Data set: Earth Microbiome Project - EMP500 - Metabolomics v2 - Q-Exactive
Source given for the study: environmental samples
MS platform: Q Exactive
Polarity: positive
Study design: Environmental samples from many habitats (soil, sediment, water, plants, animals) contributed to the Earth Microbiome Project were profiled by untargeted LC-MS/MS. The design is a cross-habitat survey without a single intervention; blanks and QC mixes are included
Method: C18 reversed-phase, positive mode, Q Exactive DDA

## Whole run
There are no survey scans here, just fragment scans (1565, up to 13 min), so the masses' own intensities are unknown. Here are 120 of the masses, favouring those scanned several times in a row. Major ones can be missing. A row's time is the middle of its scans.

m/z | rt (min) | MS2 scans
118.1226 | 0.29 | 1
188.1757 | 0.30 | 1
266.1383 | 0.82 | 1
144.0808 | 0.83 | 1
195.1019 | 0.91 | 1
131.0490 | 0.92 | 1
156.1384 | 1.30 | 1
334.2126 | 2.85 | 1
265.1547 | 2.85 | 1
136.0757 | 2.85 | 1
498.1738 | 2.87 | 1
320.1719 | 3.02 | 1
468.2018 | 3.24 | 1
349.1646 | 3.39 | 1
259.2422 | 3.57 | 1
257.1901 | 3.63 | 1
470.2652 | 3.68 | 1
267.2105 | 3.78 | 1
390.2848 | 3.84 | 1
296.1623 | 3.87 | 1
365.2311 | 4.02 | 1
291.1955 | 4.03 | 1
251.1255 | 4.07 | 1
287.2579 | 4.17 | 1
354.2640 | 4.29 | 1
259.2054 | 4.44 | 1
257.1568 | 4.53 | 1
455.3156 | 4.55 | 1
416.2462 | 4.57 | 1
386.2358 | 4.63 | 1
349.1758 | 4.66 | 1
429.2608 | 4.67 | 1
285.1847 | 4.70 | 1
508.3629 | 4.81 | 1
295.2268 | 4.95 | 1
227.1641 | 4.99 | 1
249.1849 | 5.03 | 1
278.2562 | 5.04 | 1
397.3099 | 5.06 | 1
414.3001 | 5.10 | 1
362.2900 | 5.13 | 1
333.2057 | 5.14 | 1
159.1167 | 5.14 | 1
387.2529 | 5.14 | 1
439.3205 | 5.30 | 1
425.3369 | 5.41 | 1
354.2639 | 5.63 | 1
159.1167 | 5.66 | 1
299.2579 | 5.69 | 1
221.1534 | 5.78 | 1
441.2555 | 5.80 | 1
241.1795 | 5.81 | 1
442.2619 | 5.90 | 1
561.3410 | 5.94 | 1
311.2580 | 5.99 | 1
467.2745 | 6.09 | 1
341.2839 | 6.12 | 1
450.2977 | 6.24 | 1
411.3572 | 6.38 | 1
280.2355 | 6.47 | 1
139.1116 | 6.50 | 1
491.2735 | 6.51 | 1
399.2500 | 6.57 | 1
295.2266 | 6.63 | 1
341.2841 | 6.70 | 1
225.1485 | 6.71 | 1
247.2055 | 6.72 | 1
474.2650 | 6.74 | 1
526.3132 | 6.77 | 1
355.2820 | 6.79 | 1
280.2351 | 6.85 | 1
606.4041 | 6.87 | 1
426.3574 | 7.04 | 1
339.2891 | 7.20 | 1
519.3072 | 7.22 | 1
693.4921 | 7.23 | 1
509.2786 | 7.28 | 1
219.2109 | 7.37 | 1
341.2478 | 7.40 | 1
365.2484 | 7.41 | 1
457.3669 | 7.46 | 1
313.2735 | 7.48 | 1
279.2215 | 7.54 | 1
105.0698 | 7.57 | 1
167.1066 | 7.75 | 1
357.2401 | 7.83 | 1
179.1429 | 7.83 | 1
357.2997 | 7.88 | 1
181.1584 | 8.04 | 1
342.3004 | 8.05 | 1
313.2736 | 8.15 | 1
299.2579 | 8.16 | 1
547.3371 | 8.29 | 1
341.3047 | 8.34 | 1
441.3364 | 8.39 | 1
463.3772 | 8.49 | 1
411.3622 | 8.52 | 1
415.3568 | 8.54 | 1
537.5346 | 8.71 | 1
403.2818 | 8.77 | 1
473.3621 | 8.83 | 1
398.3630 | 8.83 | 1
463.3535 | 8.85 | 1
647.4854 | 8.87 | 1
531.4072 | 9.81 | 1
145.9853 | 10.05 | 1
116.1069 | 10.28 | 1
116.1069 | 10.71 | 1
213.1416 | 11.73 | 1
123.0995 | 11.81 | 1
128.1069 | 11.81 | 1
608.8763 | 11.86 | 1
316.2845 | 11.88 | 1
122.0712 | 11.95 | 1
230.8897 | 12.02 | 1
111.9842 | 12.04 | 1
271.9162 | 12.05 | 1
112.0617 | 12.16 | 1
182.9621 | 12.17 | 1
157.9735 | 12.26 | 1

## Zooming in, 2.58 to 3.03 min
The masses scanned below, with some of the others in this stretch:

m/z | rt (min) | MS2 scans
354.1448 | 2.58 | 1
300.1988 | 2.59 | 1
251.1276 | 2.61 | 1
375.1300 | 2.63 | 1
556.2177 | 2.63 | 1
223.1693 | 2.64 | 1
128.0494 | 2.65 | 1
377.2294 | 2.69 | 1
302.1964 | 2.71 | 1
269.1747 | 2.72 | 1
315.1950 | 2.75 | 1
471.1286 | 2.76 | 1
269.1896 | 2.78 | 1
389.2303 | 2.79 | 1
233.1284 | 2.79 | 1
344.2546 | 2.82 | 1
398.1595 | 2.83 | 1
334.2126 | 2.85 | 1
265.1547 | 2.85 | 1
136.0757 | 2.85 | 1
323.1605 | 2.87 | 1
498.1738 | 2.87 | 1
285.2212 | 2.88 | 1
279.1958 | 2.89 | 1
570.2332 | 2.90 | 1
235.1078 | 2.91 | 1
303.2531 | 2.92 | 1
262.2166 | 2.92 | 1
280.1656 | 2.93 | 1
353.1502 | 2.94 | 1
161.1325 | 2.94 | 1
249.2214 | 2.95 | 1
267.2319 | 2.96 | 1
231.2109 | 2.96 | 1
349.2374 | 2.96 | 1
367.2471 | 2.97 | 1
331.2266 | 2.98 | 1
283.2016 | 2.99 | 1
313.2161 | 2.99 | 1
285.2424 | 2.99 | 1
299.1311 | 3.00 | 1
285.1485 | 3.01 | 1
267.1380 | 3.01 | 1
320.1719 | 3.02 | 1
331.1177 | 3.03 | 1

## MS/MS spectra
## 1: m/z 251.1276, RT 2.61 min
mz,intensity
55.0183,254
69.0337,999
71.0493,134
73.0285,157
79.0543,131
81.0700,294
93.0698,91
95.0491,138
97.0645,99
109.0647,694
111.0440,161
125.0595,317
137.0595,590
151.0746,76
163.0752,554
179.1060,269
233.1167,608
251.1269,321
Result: Ion formula C14H19O4+; adduct and structure open. Estimated probability 0.99.
Fragment ions: 55.0183 C3H3O+ | 69.0337 C4H5O+ | 71.0493 C4H7O+ | 73.0285 C3H5O2+ | 79.0543 C6H7+ | 81.0700 C6H9+ | 93.0698 C7H9+ | 95.0491 C6H7O+ | 97.0645 C6H9O+ | 109.0647 C7H9O+ | 111.0440 C6H7O2+ | 125.0595 C7H9O2+ | 137.0595 C8H9O2+ | 151.0746 C9H11O2+ | 163.0752 C10H11O2+ (C4H8O2 lost) | 179.1060 C11H15O2+ (C3H4O2 lost) | 233.1167 C14H17O3+ (H2O lost) | 251.1269 C14H19O4+ (precursor)

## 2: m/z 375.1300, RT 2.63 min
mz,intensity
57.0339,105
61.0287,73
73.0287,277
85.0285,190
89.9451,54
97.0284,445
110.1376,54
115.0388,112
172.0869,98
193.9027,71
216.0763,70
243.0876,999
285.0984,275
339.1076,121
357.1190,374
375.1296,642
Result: Likely formula C17H18N4O6 ([M+H]+, ion C17H19N4O6+). Estimated probability 0.98. Class: Pteridines and derivatives.
Fragment ions: 57.0339 C3H5O+ | 61.0287 C2H5O2+ | 73.0287 C3H5O2+ | 85.0285 C4H5O2+ | 97.0284 C5H5O2+ | 115.0388 C5H7O3+ | 172.0869 C10H10N3+ | 216.0763 C11H10N3O2+ | 243.0876 C12H11N4O2+ | 285.0984 C14H13N4O3+ (C3H6O3 lost) | 339.1076 C17H15N4O4+ (2 H2O lost) | 357.1190 C17H17N4O5+ (H2O lost) | 375.1296 C17H19N4O6+ (precursor)

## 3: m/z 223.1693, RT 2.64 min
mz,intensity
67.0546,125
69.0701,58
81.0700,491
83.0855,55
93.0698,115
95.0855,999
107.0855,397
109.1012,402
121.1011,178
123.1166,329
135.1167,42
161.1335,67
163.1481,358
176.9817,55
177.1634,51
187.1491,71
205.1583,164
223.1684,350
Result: Ion formula C14H23O2+; adduct and structure open. Estimated probability 1.00.
Fragment ions: 67.0546 C5H7+ | 69.0701 C5H9+ | 81.0700 C6H9+ | 83.0855 C6H11+ | 93.0698 C7H9+ | 95.0855 C7H11+ | 107.0855 C8H11+ | 109.1012 C8H13+ | 123.1166 C9H15+ | 163.1481 C12H19+ (C2H4O2 lost) | 177.1634 C13H21+ (CH2O2 lost) | 205.1583 C14H21O+ (H2O lost) | 223.1684 C14H23O2+ (precursor)

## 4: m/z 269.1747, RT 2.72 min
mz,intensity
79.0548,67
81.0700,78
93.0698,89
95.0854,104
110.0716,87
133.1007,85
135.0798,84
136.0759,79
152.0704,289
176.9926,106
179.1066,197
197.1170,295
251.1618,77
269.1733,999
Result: Ion formula C15H25O4+; adduct and structure open. Estimated probability 0.92.
Fragment ions: 79.0548 C6H7+ | 81.0700 C6H9+ | 93.0698 C7H9+ | 95.0854 C7H11+ | 135.0798 C9H11O+ | 179.1066 C11H15O2+ (C4H10O2 lost) | 197.1170 C11H17O3+ (C4H8O lost) | 269.1733 C15H25O4+ (precursor)

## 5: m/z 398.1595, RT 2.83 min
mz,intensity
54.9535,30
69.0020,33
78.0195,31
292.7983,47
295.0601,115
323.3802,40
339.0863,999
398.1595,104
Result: Ion formula probably C22H24NO6+. Estimated probability 0.85.
Fragment ions: 295.0601 C17H11O5+ | 339.0863 C19H15O6+ (C3H9N lost) | 398.1595 C22H24NO6+ (precursor)

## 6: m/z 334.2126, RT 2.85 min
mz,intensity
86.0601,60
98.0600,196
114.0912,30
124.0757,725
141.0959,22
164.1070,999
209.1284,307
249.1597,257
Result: Likely formula C18H27N3O3 ([M+H]+, ion C18H28N3O3+). Estimated probability 0.92.
Candidates for C18H27N3O3 [M+H]+, with the chance of each: O=C1CCCN1C=CCC(CCN1CCCC1=O)N1CCCC1=O (in silico), p=0.07 | O=C1CCCN1C1CC(N2CCCC2=O)CC(N2CCCC2=O)C1 (in silico), p=0.03 | other, p=0.90
Fragment ions: 86.0601 C4H8NO+ | 98.0600 C5H8NO+ | 124.0757 C7H10NO+ | 164.1070 C10H14NO+ | 209.1284 C11H17N2O2+ | 249.1597 C14H21N2O2+ (C4H7NO lost)

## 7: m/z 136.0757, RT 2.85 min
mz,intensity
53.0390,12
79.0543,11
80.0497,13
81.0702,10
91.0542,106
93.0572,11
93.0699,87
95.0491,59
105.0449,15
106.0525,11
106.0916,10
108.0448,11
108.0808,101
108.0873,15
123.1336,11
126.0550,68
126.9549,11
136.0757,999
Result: Ion formula C8H10NO+; adduct and structure open. Estimated probability 1.00.
Fragment ions: 53.0390 C4H5+ (C4H5NO lost) | 79.0543 C6H7+ (C2H3NO lost) | 80.0497 C5H6N+ (C3H4O lost) | 81.0702 C6H9+ (C2HNO lost) | 91.0542 C7H7+ (CH3NO lost) | 93.0699 C7H9+ (HNCO lost) | 95.0491 C6H7O+ (C2H3N lost) | 108.0448 C6H6NO+ (C2H4 lost) | 108.0808 C7H10N+ (CO lost) | 136.0757 C8H10NO+ (precursor)

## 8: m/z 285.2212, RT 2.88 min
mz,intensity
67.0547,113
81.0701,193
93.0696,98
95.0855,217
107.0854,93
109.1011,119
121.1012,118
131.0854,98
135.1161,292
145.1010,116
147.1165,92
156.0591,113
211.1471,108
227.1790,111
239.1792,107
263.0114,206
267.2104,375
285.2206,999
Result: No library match. No confident formula. Neutral losses: H2O to 267.2104, C2H6O to 239.1792. Small ions: 145.1010 C11H13+, 131.0854 C10H11+, 109.1011 C8H13+, 107.0854 C8H11+, 95.0855 C7H11+, 93.0696 C7H9+, 81.0701 C6H9+, 67.0547 C5H7+.

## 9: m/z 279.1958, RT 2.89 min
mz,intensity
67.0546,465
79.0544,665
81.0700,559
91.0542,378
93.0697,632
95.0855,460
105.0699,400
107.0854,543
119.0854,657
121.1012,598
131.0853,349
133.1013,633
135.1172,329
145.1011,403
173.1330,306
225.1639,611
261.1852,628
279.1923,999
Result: Ion formula C17H27O3+; adduct and structure open. Estimated probability 0.98.
Fragment ions: 67.0546 C5H7+ | 79.0544 C6H7+ | 81.0700 C6H9+ | 91.0542 C7H7+ | 93.0697 C7H9+ | 95.0855 C7H11+ | 105.0699 C8H9+ | 107.0854 C8H11+ | 119.0854 C9H11+ | 131.0853 C10H11+ | 145.1011 C11H13+ | 173.1330 C13H17+ | 225.1639 C17H21+ (3 H2O lost) | 261.1852 C17H25O2+ (H2O lost) | 279.1923 C17H27O3+ (precursor)

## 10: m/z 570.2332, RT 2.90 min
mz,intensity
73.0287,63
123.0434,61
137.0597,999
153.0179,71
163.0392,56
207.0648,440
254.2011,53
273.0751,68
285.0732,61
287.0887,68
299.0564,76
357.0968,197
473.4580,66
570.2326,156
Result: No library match. No confident formula. Small ions: 137.0597 C8H9O2+, 73.0287 C3H5O2+.

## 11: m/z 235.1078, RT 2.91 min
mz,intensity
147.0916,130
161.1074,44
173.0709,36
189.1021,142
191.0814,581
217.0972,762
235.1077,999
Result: Ion formula C12H15N2O3+; adduct and structure open. Estimated probability 1.00.
Fragment ions: 147.0916 C9H11N2+ (C3H4O3 lost) | 161.1074 C10H13N2+ (C2H2O3 lost) | 173.0709 C10H9N2O+ (C2H6O2 lost) | 189.1021 C11H13N2O+ (CH2O2 lost) | 191.0814 C10H11N2O2+ (C2H4O lost) | 217.0972 C12H13N2O2+ (H2O lost) | 235.1077 C12H15N2O3+ (precursor)

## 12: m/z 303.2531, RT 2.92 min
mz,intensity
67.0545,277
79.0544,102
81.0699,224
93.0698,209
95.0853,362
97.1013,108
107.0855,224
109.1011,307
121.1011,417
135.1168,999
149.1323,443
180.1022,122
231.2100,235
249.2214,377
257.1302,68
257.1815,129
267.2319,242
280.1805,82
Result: Ion formula C17H35O4+; adduct and structure open. Estimated probability 0.99.
Fragment ions: 67.0545 C5H7+ | 79.0544 C6H7+ | 81.0699 C6H9+ | 93.0698 C7H9+ | 95.0853 C7H11+ | 97.1013 C7H13+ | 107.0855 C8H11+ | 109.1011 C8H13+ | 149.1323 C11H17+ | 231.2100 C17H27+ | 249.2214 C17H29O+ (3 H2O lost) | 267.2319 C17H31O2+ (2 H2O lost)

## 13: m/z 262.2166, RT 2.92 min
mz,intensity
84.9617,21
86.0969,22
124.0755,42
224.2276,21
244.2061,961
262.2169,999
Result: Ion formula C17H28NO+; adduct and structure open. Estimated probability 0.93.
Fragment ions: 124.0755 C7H10NO+ | 244.2061 C17H26N+ (H2O lost) | 262.2169 C17H28NO+ (precursor)

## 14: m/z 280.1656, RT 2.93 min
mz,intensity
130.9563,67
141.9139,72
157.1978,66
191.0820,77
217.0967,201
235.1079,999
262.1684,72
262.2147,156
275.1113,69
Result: Ion formula probably C14H22N3O3+. Estimated probability 0.60.
Fragment ions: 191.0820 C10H11N2O2+ (C4H11NO lost) | 217.0967 C12H13N2O2+ | 235.1079 C12H15N2O3+ (C2H7N lost)

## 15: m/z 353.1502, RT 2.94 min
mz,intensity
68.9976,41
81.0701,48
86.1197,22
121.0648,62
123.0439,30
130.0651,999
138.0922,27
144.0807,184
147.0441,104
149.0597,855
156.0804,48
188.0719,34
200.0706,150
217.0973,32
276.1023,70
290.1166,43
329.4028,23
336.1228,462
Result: Level 3: related to the [M+H]+ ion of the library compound, O=C(O)C(Cc1c[nH]c2ccccc12)NCC=Cc1ccccc1, with +O2 (+31.9898 Da). Formula C20H20N2O4, [M+H]+. Suggests two more oxygens. The link is tentative.
Fragment ions: 123.0439 C7H7O2+ | 130.0651 C9H8N+ | 144.0807 C10H10N+ | 147.0441 C9H7O2+ | 149.0597 C9H9O2+ | 156.0804 C11H10N+ | 200.0706 C12H10NO2+ | 217.0973 C12H13N2O2+ | 276.1023 C18H14NO2+ (C2H7NO2 lost) | 290.1166 C19H16NO2+ (CH5NO2 lost) | 336.1228 C20H18NO4+ (NH3 lost)

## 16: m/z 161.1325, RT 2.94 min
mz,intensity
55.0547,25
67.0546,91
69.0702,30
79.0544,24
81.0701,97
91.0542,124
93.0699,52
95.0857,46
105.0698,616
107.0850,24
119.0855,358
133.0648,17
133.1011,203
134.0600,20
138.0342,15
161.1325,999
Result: Ion formula C12H17+; adduct and structure open. Estimated probability 0.99.
Fragment ions: 55.0547 C4H7+ | 67.0546 C5H7+ (C7H10 lost) | 69.0702 C5H9+ (C7H8 lost) | 81.0701 C6H9+ (C6H8 lost) | 91.0542 C7H7+ (C5H10 lost) | 93.0699 C7H9+ (C5H8 lost) | 95.0857 C7H11+ (C5H6 lost) | 105.0698 C8H9+ (C4H8 lost) | 119.0855 C9H11+ (C3H6 lost) | 161.1325 C12H17+ (precursor)

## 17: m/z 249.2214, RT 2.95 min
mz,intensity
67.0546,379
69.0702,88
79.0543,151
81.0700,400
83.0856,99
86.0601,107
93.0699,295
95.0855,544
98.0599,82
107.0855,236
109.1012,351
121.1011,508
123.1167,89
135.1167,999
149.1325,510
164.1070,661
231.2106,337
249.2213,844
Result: Ion formula C17H29O+; adduct and structure open. Estimated probability 1.00.
Fragment ions: 67.0546 C5H7+ | 69.0702 C5H9+ | 79.0543 C6H7+ | 81.0700 C6H9+ | 83.0856 C6H11+ | 93.0699 C7H9+ | 95.0855 C7H11+ | 107.0855 C8H11+ | 109.1012 C8H13+ | 123.1167 C9H15+ | 149.1325 C11H17+ | 231.2106 C17H27+ (H2O lost) | 249.2213 C17H29O+ (precursor)

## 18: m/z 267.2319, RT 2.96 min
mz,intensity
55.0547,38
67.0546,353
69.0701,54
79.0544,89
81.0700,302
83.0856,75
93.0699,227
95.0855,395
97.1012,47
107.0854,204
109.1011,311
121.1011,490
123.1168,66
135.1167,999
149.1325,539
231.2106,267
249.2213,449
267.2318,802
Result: Ion formula C17H31O2+; adduct and structure open. Estimated probability 1.00.
Fragment ions: 67.0546 C5H7+ | 69.0701 C5H9+ | 79.0544 C6H7+ | 81.0700 C6H9+ | 83.0856 C6H11+ | 93.0699 C7H9+ | 95.0855 C7H11+ | 97.1012 C7H13+ | 107.0854 C8H11+ | 109.1011 C8H13+ | 123.1168 C9H15+ | 149.1325 C11H17+ | 231.2106 C17H27+ (2 H2O lost) | 249.2213 C17H29O+ (H2O lost) | 267.2318 C17H31O2+ (precursor)

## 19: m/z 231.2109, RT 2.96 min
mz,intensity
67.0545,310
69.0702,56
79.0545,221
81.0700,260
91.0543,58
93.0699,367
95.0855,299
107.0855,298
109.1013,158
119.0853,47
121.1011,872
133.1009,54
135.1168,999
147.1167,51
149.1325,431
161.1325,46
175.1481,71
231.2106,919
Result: Ion formula C17H27+; adduct and structure open. Estimated probability 1.00.
Fragment ions: 67.0545 C5H7+ | 69.0702 C5H9+ | 79.0545 C6H7+ | 81.0700 C6H9+ | 91.0543 C7H7+ | 93.0699 C7H9+ | 95.0855 C7H11+ | 107.0855 C8H11+ | 109.1013 C8H13+ | 119.0853 C9H11+ | 149.1325 C11H17+ (C6H10 lost) | 161.1325 C12H17+ (C5H10 lost) | 175.1481 C13H19+ (C4H8 lost) | 231.2106 C17H27+ (precursor)

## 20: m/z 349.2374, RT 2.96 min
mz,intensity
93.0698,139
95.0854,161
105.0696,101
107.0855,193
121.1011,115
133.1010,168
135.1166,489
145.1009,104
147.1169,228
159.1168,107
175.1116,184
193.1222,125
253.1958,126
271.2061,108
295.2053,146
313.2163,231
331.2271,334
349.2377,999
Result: Likely formula C21H32O4 ([M+H]+, ion C21H33O4+). Estimated probability 0.84. Class: Steroids and steroid derivatives.
Fragment ions: 93.0698 C7H9+ | 95.0854 C7H11+ | 105.0696 C8H9+ | 107.0855 C8H11+ | 145.1009 C11H13+ | 159.1168 C12H15+ | 175.1116 C12H15O+ | 193.1222 C12H17O2+ | 253.1958 C19H25+ | 271.2061 C19H27O+ (C2H6O3 lost) | 295.2053 C21H27O+ (3 H2O lost) | 313.2163 C21H29O2+ (2 H2O lost) | 331.2271 C21H31O3+ (H2O lost) | 349.2377 C21H33O4+ (precursor)

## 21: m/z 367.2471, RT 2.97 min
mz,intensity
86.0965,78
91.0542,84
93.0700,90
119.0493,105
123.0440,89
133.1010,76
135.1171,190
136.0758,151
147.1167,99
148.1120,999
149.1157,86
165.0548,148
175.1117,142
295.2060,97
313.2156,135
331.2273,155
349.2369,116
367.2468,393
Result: Ion formula probably C21H35O5+. Another ion of the same compound would help confirm this.

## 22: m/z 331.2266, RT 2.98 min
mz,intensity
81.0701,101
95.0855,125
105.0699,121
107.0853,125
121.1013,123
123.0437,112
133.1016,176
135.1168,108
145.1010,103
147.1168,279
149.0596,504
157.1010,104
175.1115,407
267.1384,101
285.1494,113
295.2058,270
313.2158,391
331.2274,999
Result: Elutes with scan 20, and together they fit one molecule, C21H32O4, as [M+H]+ there and [M+H-H2O]+ here. The ion is then C21H31O3+.
Fragment ions: 81.0701 C6H9+ | 95.0855 C7H11+ | 105.0699 C8H9+ | 107.0853 C8H11+ | 123.0437 C7H7O2+ | 145.1010 C11H13+ | 149.0596 C9H9O2+ | 157.1010 C12H13+ | 175.1115 C12H15O+ | 295.2058 C21H27O+ (2 H2O lost) | 313.2158 C21H29O2+ (H2O lost) | 331.2274 C21H31O3+ (precursor)

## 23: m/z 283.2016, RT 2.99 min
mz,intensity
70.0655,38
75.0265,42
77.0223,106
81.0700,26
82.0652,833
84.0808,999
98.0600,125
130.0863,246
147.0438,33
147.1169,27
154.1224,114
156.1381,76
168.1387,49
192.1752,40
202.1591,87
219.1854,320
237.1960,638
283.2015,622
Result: Ion formula C15H27N2O3+; adduct and structure open. Estimated probability 0.96. Class: Carboxylic acids and derivatives.
Fragment ions: 77.0223 C2H5O3+ | 82.0652 C5H8N+ | 84.0808 C5H10N+ | 98.0600 C5H8NO+ | 130.0863 C6H12NO2+ | 154.1224 C9H16NO+ | 156.1381 C9H18NO+ | 168.1387 C10H18NO+ | 192.1752 C13H22N+ (C2H5NO3 lost) | 202.1591 C14H20N+ | 219.1854 C14H23N2+ (CH2O2 + H2O lost) | 237.1960 C14H25N2O+ (CH2O2 lost) | 283.2015 C15H27N2O3+ (precursor)

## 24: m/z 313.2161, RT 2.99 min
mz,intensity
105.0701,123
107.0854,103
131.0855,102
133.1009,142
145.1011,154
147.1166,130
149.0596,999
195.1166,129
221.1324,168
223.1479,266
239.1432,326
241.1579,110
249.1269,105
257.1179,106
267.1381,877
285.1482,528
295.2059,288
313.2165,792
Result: Ion formula C21H29O2+; adduct and structure open. Estimated probability 1.00. Class: Steroids and steroid derivatives.
Candidates, with the chance of each: Bezisterim, C#CC1(O)CCC2C3C(O)C=C4CC(O)CCC4(C)C3CCC21C as [M+H-H2O]+, p=0.20 | Alfadolone, CC12CC(=O)C3C(CCC4CC(O)CCC43C)C1CCC2C(=O)CO as [M+H-2H2O]+, p=0.09 | dydrogesterone, CC(=O)C1CCC2C3C=CC4=CC(=O)CCC4(C)C3CCC12C as [M+H]+, p=0.08 | 16,17-Epoxypregnenolone, CC(=O)C12OC1CC1C3CC=C4CC(O)CCC4(C)C3CCC12C as [M+H-H2O]+, p=0.05 | C=CC1=CCC2C3CCC4CC(=O)CCC4(C)C3C(=O)CC12C as [M+H]+, p=0.03 | other, p=0.55
Fragment ions: 105.0701 C8H9+ | 107.0854 C8H11+ | 131.0855 C10H11+ | 145.1011 C11H13+ | 149.0596 C9H9O2+ | 195.1166 C15H15+ | 223.1479 C17H19+ (C4H10O2 lost) | 239.1432 C17H19O+ (C4H10O lost) | 241.1579 C17H21O+ (C4H8O lost) | 295.2059 C21H27O+ (H2O lost) | 313.2165 C21H29O2+ (precursor)

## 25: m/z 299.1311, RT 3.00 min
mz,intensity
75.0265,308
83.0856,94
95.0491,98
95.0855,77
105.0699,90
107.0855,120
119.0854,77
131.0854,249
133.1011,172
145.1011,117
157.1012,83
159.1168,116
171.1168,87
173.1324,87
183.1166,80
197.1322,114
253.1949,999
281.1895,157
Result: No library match. No confident formula. Small ions: 173.1324 C13H17+, 171.1168 C13H15+, 159.1168 C12H15+, 157.1012 C12H13+, 145.1011 C11H13+, 131.0854 C10H11+, 119.0854 C9H11+, 107.0855 C8H11+, 105.0699 C8H9+, 95.0855 C7H11+, 95.0491 C6H7O+, 83.0856 C6H11+.

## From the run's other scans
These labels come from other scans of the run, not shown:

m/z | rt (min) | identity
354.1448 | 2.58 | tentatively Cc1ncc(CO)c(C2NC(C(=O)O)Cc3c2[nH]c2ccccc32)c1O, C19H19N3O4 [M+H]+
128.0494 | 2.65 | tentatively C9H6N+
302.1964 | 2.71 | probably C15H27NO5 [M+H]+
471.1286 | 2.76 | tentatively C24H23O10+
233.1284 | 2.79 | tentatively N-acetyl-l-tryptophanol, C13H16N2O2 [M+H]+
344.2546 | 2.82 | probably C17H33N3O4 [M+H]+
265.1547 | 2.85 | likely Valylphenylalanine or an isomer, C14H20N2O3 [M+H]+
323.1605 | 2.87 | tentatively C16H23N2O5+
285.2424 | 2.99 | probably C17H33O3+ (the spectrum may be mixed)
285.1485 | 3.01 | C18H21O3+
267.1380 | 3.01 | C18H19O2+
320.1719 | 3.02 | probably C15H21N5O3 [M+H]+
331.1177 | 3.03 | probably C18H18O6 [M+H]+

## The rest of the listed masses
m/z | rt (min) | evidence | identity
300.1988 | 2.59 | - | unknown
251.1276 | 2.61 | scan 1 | C14H19O4+
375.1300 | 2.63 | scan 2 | probably C17H18N4O6 [M+H]+
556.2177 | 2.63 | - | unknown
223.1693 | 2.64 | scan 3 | C14H23O2+
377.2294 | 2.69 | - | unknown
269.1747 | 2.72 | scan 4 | C15H25O4+
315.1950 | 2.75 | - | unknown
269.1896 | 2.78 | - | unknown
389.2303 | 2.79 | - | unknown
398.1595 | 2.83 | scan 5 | tentatively C22H24NO6+
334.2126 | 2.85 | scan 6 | probably C18H27N3O3 [M+H]+
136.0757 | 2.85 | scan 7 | C8H10NO+
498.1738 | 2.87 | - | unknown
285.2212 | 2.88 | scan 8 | unknown
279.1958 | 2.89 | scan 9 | C17H27O3+
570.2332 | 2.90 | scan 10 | unknown
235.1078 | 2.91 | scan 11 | C12H15N2O3+
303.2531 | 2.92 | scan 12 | C17H35O4+
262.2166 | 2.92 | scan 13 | C17H28NO+
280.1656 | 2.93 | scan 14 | tentatively C14H22N3O3+
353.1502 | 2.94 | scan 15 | probably C20H20N2O4 [M+H]+
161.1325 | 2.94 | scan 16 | C12H17+
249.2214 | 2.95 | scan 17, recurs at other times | C17H29O+ (perhaps background, or a peak's tail)
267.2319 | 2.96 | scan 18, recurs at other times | C17H31O2+ (perhaps background, or a peak's tail)
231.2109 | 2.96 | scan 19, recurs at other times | C17H27+ (perhaps background, or a peak's tail)
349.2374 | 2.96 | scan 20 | probably C21H32O4 [M+H]+
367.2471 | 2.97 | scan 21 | tentatively C21H35O5+
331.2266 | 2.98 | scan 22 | C21H31O3+
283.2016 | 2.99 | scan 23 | C15H27N2O3+
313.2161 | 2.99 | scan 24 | C21H29O2+
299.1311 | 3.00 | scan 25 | unknown